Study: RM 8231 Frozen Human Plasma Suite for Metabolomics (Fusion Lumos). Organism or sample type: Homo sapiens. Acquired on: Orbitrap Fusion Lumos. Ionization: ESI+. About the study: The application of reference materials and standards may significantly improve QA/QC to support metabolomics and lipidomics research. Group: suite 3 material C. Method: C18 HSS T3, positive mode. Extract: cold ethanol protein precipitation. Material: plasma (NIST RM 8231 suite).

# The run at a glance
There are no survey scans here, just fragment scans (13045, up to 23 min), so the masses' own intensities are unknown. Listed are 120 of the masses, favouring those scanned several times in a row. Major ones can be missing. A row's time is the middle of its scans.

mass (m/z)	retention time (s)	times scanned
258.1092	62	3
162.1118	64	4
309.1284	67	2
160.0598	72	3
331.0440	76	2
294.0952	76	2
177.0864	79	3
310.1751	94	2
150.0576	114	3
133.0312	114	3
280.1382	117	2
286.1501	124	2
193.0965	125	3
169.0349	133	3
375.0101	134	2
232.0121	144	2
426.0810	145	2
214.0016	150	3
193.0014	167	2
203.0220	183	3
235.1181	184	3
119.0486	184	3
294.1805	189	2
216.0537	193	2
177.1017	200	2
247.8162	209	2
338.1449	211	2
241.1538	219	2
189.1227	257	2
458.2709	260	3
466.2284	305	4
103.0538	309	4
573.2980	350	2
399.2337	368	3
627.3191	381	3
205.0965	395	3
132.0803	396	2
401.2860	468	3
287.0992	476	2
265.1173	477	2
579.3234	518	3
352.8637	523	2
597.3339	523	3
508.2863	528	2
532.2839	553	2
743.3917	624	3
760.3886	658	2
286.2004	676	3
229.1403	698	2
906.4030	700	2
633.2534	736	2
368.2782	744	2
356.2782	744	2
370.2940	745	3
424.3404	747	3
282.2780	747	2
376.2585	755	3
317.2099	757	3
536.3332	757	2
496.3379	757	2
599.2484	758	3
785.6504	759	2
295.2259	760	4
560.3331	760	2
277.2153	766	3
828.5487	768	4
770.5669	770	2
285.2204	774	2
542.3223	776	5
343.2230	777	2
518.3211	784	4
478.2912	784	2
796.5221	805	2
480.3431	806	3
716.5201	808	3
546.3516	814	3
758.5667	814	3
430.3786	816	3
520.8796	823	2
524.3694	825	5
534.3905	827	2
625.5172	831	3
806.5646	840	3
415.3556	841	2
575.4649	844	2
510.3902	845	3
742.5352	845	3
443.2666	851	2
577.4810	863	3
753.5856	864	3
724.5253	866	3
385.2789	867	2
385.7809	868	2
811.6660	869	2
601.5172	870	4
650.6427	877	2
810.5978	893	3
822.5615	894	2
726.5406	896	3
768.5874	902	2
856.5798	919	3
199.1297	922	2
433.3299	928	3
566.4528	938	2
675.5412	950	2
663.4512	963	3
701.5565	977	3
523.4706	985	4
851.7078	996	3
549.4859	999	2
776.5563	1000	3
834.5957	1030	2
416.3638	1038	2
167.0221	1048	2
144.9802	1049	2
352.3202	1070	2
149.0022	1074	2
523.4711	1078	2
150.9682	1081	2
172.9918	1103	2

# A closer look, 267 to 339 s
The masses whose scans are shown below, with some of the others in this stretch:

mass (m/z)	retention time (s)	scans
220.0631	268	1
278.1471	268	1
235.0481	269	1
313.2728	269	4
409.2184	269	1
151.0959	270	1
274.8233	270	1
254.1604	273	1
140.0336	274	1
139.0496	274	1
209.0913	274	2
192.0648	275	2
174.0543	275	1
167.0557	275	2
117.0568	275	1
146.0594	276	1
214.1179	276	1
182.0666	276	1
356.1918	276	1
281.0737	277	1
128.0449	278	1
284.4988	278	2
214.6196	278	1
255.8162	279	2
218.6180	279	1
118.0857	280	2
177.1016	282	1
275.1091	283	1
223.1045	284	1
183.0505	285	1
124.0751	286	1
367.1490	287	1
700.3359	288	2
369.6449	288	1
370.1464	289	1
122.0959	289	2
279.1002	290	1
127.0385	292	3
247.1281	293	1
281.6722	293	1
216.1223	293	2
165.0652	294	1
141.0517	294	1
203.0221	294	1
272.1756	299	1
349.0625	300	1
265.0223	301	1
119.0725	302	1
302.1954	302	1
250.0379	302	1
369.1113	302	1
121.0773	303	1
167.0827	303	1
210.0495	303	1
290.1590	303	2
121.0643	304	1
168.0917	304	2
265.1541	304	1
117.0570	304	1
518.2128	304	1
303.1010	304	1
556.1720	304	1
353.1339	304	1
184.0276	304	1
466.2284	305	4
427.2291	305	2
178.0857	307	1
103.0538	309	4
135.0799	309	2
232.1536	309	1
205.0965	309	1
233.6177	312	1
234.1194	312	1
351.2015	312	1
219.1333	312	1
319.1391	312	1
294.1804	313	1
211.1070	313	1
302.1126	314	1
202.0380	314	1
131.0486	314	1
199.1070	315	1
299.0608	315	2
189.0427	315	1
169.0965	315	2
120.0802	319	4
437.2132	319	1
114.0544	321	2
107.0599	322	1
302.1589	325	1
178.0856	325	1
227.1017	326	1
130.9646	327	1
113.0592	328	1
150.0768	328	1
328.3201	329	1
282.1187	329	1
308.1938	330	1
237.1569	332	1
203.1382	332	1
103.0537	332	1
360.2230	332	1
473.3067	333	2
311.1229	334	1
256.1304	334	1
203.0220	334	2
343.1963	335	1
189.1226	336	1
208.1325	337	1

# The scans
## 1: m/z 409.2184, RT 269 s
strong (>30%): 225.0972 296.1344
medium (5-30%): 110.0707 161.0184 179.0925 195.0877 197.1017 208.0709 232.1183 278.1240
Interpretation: Best ion formula, uncertain: C18H29N6O5+. Confidence 0.54.
Assigned peaks: 110.0707: C5H8N3+; 161.0184: C4H5N2O5+; 197.1017: C8H13N4O2+; 208.0709: C9H10N3O3+; 225.0972: C9H13N4O3+; 232.1183: C11H14N5O+; 278.1240: C14H18N2O4+•

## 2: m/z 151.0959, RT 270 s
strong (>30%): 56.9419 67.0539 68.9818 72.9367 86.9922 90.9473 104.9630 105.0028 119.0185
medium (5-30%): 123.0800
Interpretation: Likely formula C6H14O4 ([M+H]+, ion C6H15O4+). Much of the strong signal is not assigned to this ion.

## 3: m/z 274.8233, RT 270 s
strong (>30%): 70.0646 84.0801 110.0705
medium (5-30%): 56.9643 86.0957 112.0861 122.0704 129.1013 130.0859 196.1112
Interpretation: Small ions: 70.0646 C4H8N+.

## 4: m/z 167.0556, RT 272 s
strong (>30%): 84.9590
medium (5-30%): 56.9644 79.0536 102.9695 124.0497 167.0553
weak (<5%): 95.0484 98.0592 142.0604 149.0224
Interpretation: Best ion formula, uncertain: C6H7N4O2+. This scan alone may not settle the call. Much of the strong signal is not assigned to this ion.

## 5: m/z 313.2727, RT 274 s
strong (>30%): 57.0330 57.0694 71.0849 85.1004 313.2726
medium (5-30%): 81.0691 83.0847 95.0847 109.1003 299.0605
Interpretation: Tentatively the lipid MG 16:0 (C19H38O4, [M+H-H2O]+). Confidence 0.63.
Assigned peaks: 57.0330: C3H5O+; 57.0694: C4H9+; 71.0849: C5H11+; 81.0691: C6H9+; 83.0847: C6H11+; 85.1004: C6H13+; 95.0847: C7H11+; 109.1003: C8H13+; 313.2726: C19H37O3+ precursor

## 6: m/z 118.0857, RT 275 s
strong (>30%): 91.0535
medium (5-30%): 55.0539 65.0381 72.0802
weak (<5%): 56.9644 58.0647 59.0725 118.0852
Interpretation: Ion formula C5H12NO2+; adduct and structure open.

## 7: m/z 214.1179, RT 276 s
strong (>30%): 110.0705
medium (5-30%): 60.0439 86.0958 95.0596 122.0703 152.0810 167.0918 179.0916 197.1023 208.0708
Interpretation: Best ion formula, uncertain: C9H16N3O3+. Confidence 0.69.
Assigned peaks: 60.0439: C2H6NO+; 86.0958: C5H12N+; 95.0596: C5H7N2+; 110.0705: C5H8N3+; 122.0703: C6H8N3+ (loss of C3H8O3); 152.0810: C7H10N3O+ (loss of C2H6O2)
Chance of each structure for C9H15N3O3 [M+H]+: 0.13 2-methoxyethyl (2S)-2-amino-3-(1H-imidazol-5-yl)propanoate, COCCOC(=O)C(N)Cc1cnc[nH]1; 0.07 CC(CO)NC(Cc1cnc[nH]1)C(=O)O; 0.07 NC(Cc1cnc[nH]1)C(=O)OCCCO (in silico); 0.73 something else

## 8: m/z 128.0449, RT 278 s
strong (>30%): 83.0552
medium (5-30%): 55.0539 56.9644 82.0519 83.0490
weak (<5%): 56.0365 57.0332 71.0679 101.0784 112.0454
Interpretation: Small ions: 83.0490 C5H7O+, 55.0539 C4H7+.

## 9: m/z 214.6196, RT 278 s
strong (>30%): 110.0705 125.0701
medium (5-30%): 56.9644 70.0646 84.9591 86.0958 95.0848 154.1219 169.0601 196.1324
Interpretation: Unknown.

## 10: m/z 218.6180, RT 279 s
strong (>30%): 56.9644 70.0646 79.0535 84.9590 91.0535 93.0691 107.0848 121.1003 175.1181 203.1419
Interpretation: Not annotated.

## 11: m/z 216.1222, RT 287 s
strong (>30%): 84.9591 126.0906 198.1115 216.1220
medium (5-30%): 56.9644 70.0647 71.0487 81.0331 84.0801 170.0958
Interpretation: Likely formula C10H17NO4 ([M+H]+, ion C10H18NO4+). Confidence 0.74.
Assigned peaks: 70.0647: C4H8N+; 71.0487: C4H7O+; 81.0331: C5H5O+; 84.0801: C5H10N+; 126.0906: C7H12NO+ (loss of C3H6O3); 198.1115: C10H16NO3+ (loss of H2O); 216.1220: C10H18NO4+ precursor

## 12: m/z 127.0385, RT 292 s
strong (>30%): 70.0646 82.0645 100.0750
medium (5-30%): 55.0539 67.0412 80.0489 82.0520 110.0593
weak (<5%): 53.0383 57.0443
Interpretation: Small ions: 55.0539 C4H7+.

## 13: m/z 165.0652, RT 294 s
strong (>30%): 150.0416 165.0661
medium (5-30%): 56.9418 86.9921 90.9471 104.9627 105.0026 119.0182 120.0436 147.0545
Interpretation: Likely formula C8H8N2O2 ([M+H]+, ion C8H9N2O2+). Confidence 0.83.
Assigned peaks: 120.0436: C7H6NO+ (loss of CH3NO); 147.0545: C8H7N2O+ (loss of H2O); 150.0416: C7H6N2O2+•; 165.0661: C8H9N2O2+ precursor

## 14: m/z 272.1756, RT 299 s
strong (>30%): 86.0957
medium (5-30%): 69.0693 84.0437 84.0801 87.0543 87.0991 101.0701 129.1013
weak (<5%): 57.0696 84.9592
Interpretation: Small ions: 101.0701 C4H9N2O+, 87.0543 C3H7N2O+, 86.0957 C5H12N+, 84.0801 C5H10N+, 84.0437 C4H6NO+, 69.0693 C5H9+. Ranked ion formulas (unconfirmed): C16H22N3O+ 0.28.

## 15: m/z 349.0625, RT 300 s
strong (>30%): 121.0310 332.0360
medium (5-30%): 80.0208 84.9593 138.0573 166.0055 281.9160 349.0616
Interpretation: Neutral losses: NH3 to 332.0360. Ranked ion formulas (unconfirmed): C19H13N2O3S+ 0.36.

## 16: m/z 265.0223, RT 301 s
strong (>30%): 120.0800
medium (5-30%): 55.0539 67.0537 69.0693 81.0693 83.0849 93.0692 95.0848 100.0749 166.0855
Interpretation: Small ions: 100.0749 C5H10NO+, 55.0539 C4H7+.

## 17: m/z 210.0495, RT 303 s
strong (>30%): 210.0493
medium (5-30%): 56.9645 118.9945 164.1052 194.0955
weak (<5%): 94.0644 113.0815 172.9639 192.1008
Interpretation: Unassigned.

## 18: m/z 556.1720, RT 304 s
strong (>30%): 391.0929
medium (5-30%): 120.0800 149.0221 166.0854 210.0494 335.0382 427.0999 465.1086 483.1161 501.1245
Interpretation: Neutral losses: C3H9NO2 to 465.1086. Small ions: 166.0854 C9H12NO2+, 120.0800 C8H10N+.

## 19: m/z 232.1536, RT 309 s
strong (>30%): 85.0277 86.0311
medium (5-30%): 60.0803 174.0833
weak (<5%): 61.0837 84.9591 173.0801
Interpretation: Fragments are those of a acylcarnitine. Mass fits CAR 4:0, C11H21NO4, as [M+H]+. Branching and the place of the chain on the backbone are not determined.
Assigned peaks: 60.0803: C3H10N+; 85.0277: C4H5O2+

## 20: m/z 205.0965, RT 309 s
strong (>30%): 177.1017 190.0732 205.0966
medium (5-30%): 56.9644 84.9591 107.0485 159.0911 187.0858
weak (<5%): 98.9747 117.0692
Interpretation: Likely formula C11H12N2O2 ([M+H]+, ion C11H13N2O2+). Confidence 0.94.
Assigned peaks: 107.0485: C7H7O+ (loss of C4H6N2O); 117.0692: C9H9+ (loss of C2H4N2O2); 159.0911: C10H11N2+ (loss of CH2O2); 177.1017: C10H13N2O+ (loss of CO); 187.0858: C11H11N2O+ (loss of H2O); 190.0732: C10H10N2O2+•; 205.0966: C11H13N2O2+ precursor

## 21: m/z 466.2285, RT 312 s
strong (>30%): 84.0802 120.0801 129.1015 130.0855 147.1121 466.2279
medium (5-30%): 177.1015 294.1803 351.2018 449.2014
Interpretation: Likely formula C21H31N5O7 ([M+H]+, ion C21H32N5O7+). Confidence 1.00.
Assigned peaks: 84.0802: C5H10N+; 120.0801: C8H10N+; 129.1015: C6H13N2O+; 130.0855: C6H12NO2+; 147.1121: C6H15N2O2+; 177.1015: C10H13N2O+; 351.2018: C19H29NO5+•; 449.2014: C21H29N4O7+ (loss of NH3); 466.2279: C21H32N5O7+ precursor
Chance of each structure for C21H31N5O7 [M+H]+: 0.22 NCCCCC(NC(=O)C(Cc1ccccc1)NC(=O)CNC(=O)C(N)CC(=O)O)C(=O)O (in silico); 0.78 something else

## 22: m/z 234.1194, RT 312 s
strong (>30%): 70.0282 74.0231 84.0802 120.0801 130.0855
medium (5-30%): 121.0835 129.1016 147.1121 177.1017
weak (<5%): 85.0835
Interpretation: Small ions: 130.0855 C6H12NO2+, 129.1016 C6H13N2O+, 120.0801 C8H10N+, 84.0802 C5H10N+, 74.0231 C2H4NO2+, 70.0282 C3H4NO+.

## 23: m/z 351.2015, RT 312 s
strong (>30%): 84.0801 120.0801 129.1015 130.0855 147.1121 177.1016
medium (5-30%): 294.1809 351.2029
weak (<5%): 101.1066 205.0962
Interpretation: [M+H]+ of C17H26N4O4; a weak lead is glycylphenylalanyllysine, NCCCCC(NC(=O)C(Cc1ccccc1)NC(=O)CN)C(=O)O or something close to it. Confidence 0.52.
Assigned peaks: 84.0801: C5H10N+; 120.0801: C8H10N+; 129.1015: C6H13N2O+; 130.0855: C6H12NO2+; 147.1121: C6H15N2O2+; 177.1016: C10H13N2O+; 351.2029: C17H27N4O4+ precursor
Chance of each structure for C17H26N4O4 [M+H]+: 0.37 glycylphenylalanyllysine, NCCCCC(NC(=O)C(Cc1ccccc1)NC(=O)CN)C(=O)O; 0.63 something else

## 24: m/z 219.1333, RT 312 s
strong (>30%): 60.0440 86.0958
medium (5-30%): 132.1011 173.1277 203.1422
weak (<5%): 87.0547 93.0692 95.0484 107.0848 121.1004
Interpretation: [M+H]+, C9H18N2O4, CC(C)CC(NC(=O)C(N)CO)C(=O)O, Serylleucine [level 2] Isomers are not excluded.
Assigned peaks: 60.0440: C2H6NO+; 86.0958: C5H12N+; 87.0547: C3H7N2O+; 132.1011: C6H14NO2+ (loss of C3H5NO2); 173.1277: C8H17N2O2+ (loss of CH2O2)

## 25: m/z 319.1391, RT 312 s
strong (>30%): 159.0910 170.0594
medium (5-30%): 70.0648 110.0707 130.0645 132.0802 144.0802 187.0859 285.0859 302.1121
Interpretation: [M+H]+ of C15H18N4O4; probably Trp-Asn, NC(=O)CC(NC(=O)C(N)Cc1c[nH]c2ccccc12)C(=O)O or a near isomer. Confidence 0.78.
Assigned peaks: 70.0648: C4H8N+; 110.0707: C5H8N3+; 130.0645: C9H8N+; 132.0802: C9H10N+; 144.0802: C10H10N+; 159.0910: C10H11N2+; 170.0594: C11H8NO+; 187.0859: C11H11N2O+; 302.1121: C15H16N3O4+ (loss of NH3)

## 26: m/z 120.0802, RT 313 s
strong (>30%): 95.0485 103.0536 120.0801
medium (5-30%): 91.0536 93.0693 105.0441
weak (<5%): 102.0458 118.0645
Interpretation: Ion formula C8H10N+; adduct and structure open. May be an in-source fragment. Confidence 1.00.
Assigned peaks: 91.0536: C7H7+ (loss of CH3N); 93.0693: C7H9+ (loss of HCN); 103.0536: C8H7+ (loss of NH3); 120.0801: C8H10N+ precursor

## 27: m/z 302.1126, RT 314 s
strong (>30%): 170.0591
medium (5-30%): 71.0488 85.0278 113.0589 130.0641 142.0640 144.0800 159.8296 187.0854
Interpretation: Appears at about the same time as scan 25, and the two masses fit one molecule, C15H18N4O4, as [M+H]+ there and [M+H-NH3]+ here. That would make the ion C15H16N3O4+.
Assigned peaks: 71.0488: C4H7O+; 85.0278: C4H5O2+; 113.0589: C6H9O2+; 130.0641: C9H8N+; 142.0640: C10H8N+; 144.0800: C10H10N+; 170.0591: C11H8NO+; 187.0854: C11H11N2O+

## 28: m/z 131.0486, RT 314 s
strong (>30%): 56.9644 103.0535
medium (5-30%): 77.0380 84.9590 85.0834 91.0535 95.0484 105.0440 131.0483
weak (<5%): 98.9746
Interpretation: Ion formula C9H7O+; adduct and structure open. Confidence 1.00.
Assigned peaks: 77.0380: C6H5+ (loss of C3H2O); 103.0535: C8H7+ (loss of CO); 131.0483: C9H7O+ precursor

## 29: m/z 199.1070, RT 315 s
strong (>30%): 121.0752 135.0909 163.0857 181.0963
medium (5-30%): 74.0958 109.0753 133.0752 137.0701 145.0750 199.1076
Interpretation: Likely formula C9H14N2O3 ([M+H]+, ion C9H15N2O3+). Confidence 0.86.
Assigned peaks: 74.0958: C4H12N+; 109.0753: C6H9N2+ (loss of C3H6O3); 121.0752: C7H9N2+ (loss of C2H6O3); 133.0752: C8H9N2+; 135.0909: C8H11N2+ (loss of CH2O2 + H2O); 137.0701: C7H9N2O+ (loss of C2H6O2); 145.0750: C9H9N2+ (loss of 3 H2O); 163.0857: C9H11N2O+ (loss of 2 H2O); 181.0963: C9H13N2O2+ (loss of H2O); 199.1076: C9H15N2O3+ precursor
Chance of each structure for C9H14N2O3 [M+H]+: 0.27 2-Methyl-3-(2',3',4'-trihydroxybutyl)pyrazine, Cc1nccnc1CC(O)C(O)CO; 0.12 4-(6-methylpyrazin-2-yl)butane-1,2,3-triol, Cc1cncc(CC(O)C(O)CO)n1; 0.61 something else

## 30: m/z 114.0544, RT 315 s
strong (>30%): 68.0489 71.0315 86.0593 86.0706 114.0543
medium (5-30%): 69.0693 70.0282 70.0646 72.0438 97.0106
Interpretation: Ion formula C5H8NO2+; adduct and structure open. May be an in-source fragment. Confidence 1.00.
Assigned peaks: 68.0489: C4H6N+ (loss of CH2O2); 70.0282: C3H4NO+ (loss of C2H4O); 70.0646: C4H8N+ (loss of CO2); 72.0438: C3H6NO+ (loss of C2H2O); 86.0593: C4H8NO+ (loss of CO); 114.0543: C5H8NO2+ precursor

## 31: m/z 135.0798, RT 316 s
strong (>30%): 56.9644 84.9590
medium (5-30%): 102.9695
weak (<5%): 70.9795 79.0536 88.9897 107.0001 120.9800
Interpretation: Best ion formula, uncertain: C9H11O+. This scan alone may not settle the call. Much of the strong signal is not assigned to this ion.

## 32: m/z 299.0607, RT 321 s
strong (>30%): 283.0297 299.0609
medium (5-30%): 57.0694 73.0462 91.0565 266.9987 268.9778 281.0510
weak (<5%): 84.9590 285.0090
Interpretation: Small ions: 57.0694 C4H9+.

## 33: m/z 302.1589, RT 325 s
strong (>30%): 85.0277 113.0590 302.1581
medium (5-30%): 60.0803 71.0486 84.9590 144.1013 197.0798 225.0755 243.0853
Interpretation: acylcarnitine; CAR 7:2;O2; C14H23NO6; [M+H]+.
Assigned peaks: 60.0803: C3H10N+; 71.0486: C4H7O+; 85.0277: C4H5O2+; 113.0590: C6H9O2+; 144.1013: C7H14NO2+; 197.0798: C10H13O4+; 243.0853: C11H15O6+ (loss of C3H9N); 302.1581: C14H24NO6+ precursor

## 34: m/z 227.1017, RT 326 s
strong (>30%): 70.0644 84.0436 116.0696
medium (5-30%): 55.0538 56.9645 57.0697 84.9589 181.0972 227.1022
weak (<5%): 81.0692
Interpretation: [M+H]+ of C10H14N2O4; a weak lead is PyroGlu-Pro, O=C1CCC(C(=O)N2CCCC2C(=O)O)N1 or something close to it. Confidence 0.57. Likely class: Carboxylic acids and derivatives.
Assigned peaks: 55.0538: C4H7+; 57.0697: C4H9+; 70.0644: C4H8N+; 81.0692: C6H9+; 84.0436: C4H6NO+; 116.0696: C5H10NO2+; 227.1022: C10H15N2O4+ precursor

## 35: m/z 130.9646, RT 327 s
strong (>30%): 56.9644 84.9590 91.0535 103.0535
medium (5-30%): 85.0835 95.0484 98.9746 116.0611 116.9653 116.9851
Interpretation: Likely calcium adduct ion: CaC2H3O4+. Confidence 0.85.

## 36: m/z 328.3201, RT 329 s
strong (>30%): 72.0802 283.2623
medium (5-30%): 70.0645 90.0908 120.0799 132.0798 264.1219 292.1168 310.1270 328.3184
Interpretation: Likely formula C20H41NO2 ([M+H]+, ion C20H42NO2+). Confidence 0.96.
Assigned peaks: 70.0645: C4H8N+; 72.0802: C4H10N+; 90.0908: C4H12NO+; 283.2623: C18H35O2+ (loss of C2H7N); 328.3184: C20H42NO2+ precursor
Chance of each structure for C20H41NO2 [M+H]+: 0.24 1-(dimethylamino)ethyl hexadecanoate, CCCCCCCCCCCCCCCC(=O)OC(C)N(C)C; 0.08 2-(dimethylamino)ethyl hexadecanoate, CCCCCCCCCCCCCCCC(=O)OCCN(C)C; 0.05 N-ethyl-N-(2-hydroxyethyl)hexadecanamide, CCCCCCCCCCCCCCCC(=O)N(CC)CCO; 0.63 something else

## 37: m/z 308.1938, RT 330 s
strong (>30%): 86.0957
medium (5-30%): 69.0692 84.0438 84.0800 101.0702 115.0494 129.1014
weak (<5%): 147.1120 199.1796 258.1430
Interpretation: Small ions: 129.1014 C6H13N2O+, 115.0494 C4H7N2O2+, 101.0702 C4H9N2O+, 86.0957 C5H12N+, 84.0800 C5H10N+, 84.0438 C4H6NO+, 69.0692 C5H9+.

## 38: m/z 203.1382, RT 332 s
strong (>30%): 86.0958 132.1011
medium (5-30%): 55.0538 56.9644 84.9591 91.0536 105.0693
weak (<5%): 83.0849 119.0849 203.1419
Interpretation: Likely formula C9H18N2O3 ([M+H]+, ion C9H19N2O3+). Confidence 0.99.
Assigned peaks: 55.0538: C4H7+; 86.0958: C5H12N+; 91.0536: C7H7+; 105.0693: C8H9+; 132.1011: C6H14NO2+ (loss of C3H5NO)
Chance of each structure for C9H18N2O3 [M+H]+: 0.36 Ala-Leu, CC(C)CC(NC(=O)C(C)N)C(=O)O; 0.64 something else

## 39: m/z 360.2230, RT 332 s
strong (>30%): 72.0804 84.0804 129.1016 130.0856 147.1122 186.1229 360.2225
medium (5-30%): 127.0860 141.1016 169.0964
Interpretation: Ion formula C15H30N5O5+; adduct and structure open. May be an in-source fragment. Confidence 1.00.
Assigned peaks: 72.0804: C4H10N+; 84.0804: C5H10N+; 127.0860: C6H11N2O+; 129.1016: C6H13N2O+; 130.0856: C6H12NO2+; 141.1016: C7H13N2O+; 147.1122: C6H15N2O2+; 169.0964: C8H13N2O2+; 186.1229: C8H16N3O2+; 360.2225: C15H30N5O5+ precursor

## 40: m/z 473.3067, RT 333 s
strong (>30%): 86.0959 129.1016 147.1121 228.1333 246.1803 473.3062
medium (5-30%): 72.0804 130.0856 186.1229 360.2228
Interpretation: Likely formula C21H40N6O6 ([M+H]+, ion C21H41N6O6+). Confidence 1.00.
Assigned peaks: 72.0804: C4H10N+; 86.0959: C5H12N+; 129.1016: C6H13N2O+; 130.0856: C6H12NO2+; 147.1121: C6H15N2O2+; 186.1229: C8H16N3O2+; 228.1333: C10H18N3O3+; 246.1803: C11H24N3O3+; 473.3062: C21H41N6O6+ precursor
Chance of each structure for C21H40N6O6 [M+H]+: 0.17 CCC(C)C(N)C(=O)NC(CC(N)=O)C(=O)NC(C(=O)NC(CCCCN)C(=O)O)C(C)C (in silico); 0.83 something else

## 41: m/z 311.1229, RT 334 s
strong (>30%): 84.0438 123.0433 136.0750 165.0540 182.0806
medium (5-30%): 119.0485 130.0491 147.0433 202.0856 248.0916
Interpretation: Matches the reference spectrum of Glutamyltyrosine. Formula C14H18N2O6, ion [M+H]+, structure NC(CCC(=O)NC(Cc1ccc(O)cc1)C(=O)O)C(=O)O.
Assigned peaks: 84.0438: C4H6NO+; 119.0485: C8H7O+; 123.0433: C7H7O2+; 130.0491: C5H8NO3+ (*C(=O)CCC(N)C(=O)O); 136.0750: C8H10NO+ tyrosine immonium; 147.0433: C9H7O2+; 165.0540: C9H9O3+ (*C(Cc1ccc(O)cc1)C(=O)O); 182.0806: C9H12NO3+ (*NC(Cc1ccc(O)cc1)C(=O)O); 202.0856: C12H12NO2+

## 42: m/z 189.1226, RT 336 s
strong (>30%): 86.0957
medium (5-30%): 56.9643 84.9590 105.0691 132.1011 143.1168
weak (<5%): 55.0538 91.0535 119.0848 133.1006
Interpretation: Likely formula C8H16N2O3 ([M+H]+, ion C8H17N2O3+). Confidence 0.98.
Assigned peaks: 86.0957: C5H12N+; 91.0535: C7H7+; 132.1011: C6H14NO2+ (loss of C2H3NO); 143.1168: C7H15N2O+ (loss of CH2O2)

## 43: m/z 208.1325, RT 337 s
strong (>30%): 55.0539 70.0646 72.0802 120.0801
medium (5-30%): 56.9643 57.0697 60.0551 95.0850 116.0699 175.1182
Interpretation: Ion formula C12H18NO2+; adduct and structure open. Confidence 0.98.
Assigned peaks: 55.0539: C4H7+; 57.0697: C4H9+; 70.0646: C4H8N+; 72.0802: C4H10N+; 95.0850: C7H11+; 116.0699: C5H10NO2+ (loss of C7H8); 120.0801: C8H10N+ (loss of C4H8O2)

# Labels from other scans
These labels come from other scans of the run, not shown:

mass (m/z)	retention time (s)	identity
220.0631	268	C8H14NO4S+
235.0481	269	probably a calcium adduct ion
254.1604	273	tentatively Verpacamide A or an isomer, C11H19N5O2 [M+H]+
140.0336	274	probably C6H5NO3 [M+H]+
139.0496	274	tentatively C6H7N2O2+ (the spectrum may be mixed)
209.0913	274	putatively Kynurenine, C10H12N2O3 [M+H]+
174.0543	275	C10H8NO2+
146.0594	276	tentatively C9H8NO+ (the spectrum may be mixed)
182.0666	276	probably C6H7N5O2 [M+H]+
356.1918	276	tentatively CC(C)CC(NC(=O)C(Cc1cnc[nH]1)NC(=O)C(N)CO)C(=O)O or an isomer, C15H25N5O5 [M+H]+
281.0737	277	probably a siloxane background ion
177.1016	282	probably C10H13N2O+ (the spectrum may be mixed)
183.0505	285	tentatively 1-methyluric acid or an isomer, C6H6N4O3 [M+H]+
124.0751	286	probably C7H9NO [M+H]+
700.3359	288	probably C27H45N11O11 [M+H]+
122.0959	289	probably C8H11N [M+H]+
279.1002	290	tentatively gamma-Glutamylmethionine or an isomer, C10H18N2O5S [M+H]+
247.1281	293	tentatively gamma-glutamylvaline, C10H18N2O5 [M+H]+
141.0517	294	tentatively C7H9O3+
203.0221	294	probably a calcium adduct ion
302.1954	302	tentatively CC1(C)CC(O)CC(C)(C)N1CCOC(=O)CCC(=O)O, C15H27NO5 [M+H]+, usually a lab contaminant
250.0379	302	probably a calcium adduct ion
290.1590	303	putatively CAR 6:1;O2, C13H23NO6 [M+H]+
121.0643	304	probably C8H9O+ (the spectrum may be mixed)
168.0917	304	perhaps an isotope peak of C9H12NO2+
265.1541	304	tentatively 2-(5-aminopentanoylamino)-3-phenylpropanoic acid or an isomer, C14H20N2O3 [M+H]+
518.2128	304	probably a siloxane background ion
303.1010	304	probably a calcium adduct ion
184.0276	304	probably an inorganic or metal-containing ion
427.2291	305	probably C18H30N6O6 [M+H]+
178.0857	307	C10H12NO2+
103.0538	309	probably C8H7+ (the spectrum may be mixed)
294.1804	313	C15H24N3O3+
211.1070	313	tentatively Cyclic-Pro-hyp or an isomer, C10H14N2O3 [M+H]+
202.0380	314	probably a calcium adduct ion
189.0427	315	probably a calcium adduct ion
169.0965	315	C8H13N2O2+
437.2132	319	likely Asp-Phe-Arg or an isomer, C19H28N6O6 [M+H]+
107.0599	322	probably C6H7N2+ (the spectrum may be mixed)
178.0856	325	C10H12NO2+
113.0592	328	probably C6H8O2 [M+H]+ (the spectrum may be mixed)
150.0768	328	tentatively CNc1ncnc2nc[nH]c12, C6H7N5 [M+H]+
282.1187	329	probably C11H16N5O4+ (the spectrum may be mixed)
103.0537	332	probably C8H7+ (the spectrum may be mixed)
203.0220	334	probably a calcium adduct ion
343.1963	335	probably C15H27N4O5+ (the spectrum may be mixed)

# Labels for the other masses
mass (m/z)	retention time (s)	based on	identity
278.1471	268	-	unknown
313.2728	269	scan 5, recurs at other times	tentatively MG 16:0, C19H38O4 [M+H-H2O]+ (perhaps background, or a peak's tail)
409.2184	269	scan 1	tentatively C18H29N6O5+
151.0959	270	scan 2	probably C6H14O4 [M+H]+ (the spectrum may be mixed)
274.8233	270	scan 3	unknown
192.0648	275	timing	probably [M+H-NH3]+ of the molecule that gives 209.0913 (putatively Kynurenine)
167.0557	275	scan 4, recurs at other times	tentatively C6H7N4O2+ (the spectrum may be mixed) (perhaps background, or a peak's tail)
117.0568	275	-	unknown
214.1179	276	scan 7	tentatively C9H16N3O3+
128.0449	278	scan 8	unknown
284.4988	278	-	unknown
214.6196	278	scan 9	unknown
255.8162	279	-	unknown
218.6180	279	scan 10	unknown
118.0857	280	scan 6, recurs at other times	probably C5H12NO2+ (perhaps background, or a peak's tail)
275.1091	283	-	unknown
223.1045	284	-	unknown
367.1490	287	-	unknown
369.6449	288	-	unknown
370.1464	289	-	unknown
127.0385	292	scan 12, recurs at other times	unknown (perhaps background, or a peak's tail)
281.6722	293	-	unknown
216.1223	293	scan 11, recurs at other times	probably C10H17NO4 [M+H]+ (perhaps background, or a peak's tail)
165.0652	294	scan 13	probably C8H8N2O2 [M+H]+
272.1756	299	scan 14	unknown
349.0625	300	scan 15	unknown
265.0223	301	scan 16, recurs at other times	unknown (perhaps background, or a peak's tail)
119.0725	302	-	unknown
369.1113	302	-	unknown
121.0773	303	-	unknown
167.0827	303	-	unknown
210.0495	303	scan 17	unknown
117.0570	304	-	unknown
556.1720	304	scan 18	unknown
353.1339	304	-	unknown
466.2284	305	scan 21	probably C21H31N5O7 [M+H]+
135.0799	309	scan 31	tentatively C9H11O+ (the spectrum may be mixed)
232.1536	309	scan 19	CAR 4:0, C11H21NO4 [M+H]+
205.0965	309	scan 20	probably C11H12N2O2 [M+H]+
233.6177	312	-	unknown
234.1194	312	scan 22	unknown
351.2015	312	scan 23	tentatively glycylphenylalanyllysine or an isomer, C17H26N4O4 [M+H]+
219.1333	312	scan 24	putatively Serylleucine or an isomer, C9H18N2O4 [M+H]+
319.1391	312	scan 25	likely Trp-Asn or an isomer, C15H18N4O4 [M+H]+
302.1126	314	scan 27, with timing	probably [M+H-NH3]+ of the molecule that gives 319.1391 (likely Trp-Asn or an isomer)
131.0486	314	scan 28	C9H7O+
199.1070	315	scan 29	probably C9H14N2O3 [M+H]+
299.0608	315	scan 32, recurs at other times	unknown (perhaps background, or a peak's tail)
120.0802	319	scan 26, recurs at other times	C8H10N+ (perhaps background, or a peak's tail)
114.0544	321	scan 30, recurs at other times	C5H8NO2+ (perhaps background, or a peak's tail)
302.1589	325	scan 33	CAR 7:2;O2, C14H23NO6 [M+H]+
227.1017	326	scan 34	tentatively PyroGlu-Pro or an isomer, C10H14N2O4 [M+H]+
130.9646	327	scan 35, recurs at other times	probably a calcium adduct ion (perhaps background, or a peak's tail)
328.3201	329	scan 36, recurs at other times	probably C20H41NO2 [M+H]+ (perhaps background, or a peak's tail)
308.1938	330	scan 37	unknown
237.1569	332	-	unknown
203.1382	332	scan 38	probably C9H18N2O3 [M+H]+
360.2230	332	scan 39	C15H30N5O5+
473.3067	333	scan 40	probably C21H40N6O6 [M+H]+
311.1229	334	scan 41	putatively Glutamyltyrosine, C14H18N2O6 [M+H]+
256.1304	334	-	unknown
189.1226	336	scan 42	probably C8H16N2O3 [M+H]+
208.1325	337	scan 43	C12H18NO2+

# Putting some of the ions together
- At 274 s, 2 masses probably come from one molecule, putatively Kynurenine (C10H12N2O3): 209.0913 [M+H]+ and 192.0648 [M+H-NH3]+.
- At 312 s, 2 masses probably come from one molecule, likely Trp-Asn or an isomer (C15H18N4O4): 319.1391 [M+H]+ and 302.1126 [M+H-NH3]+.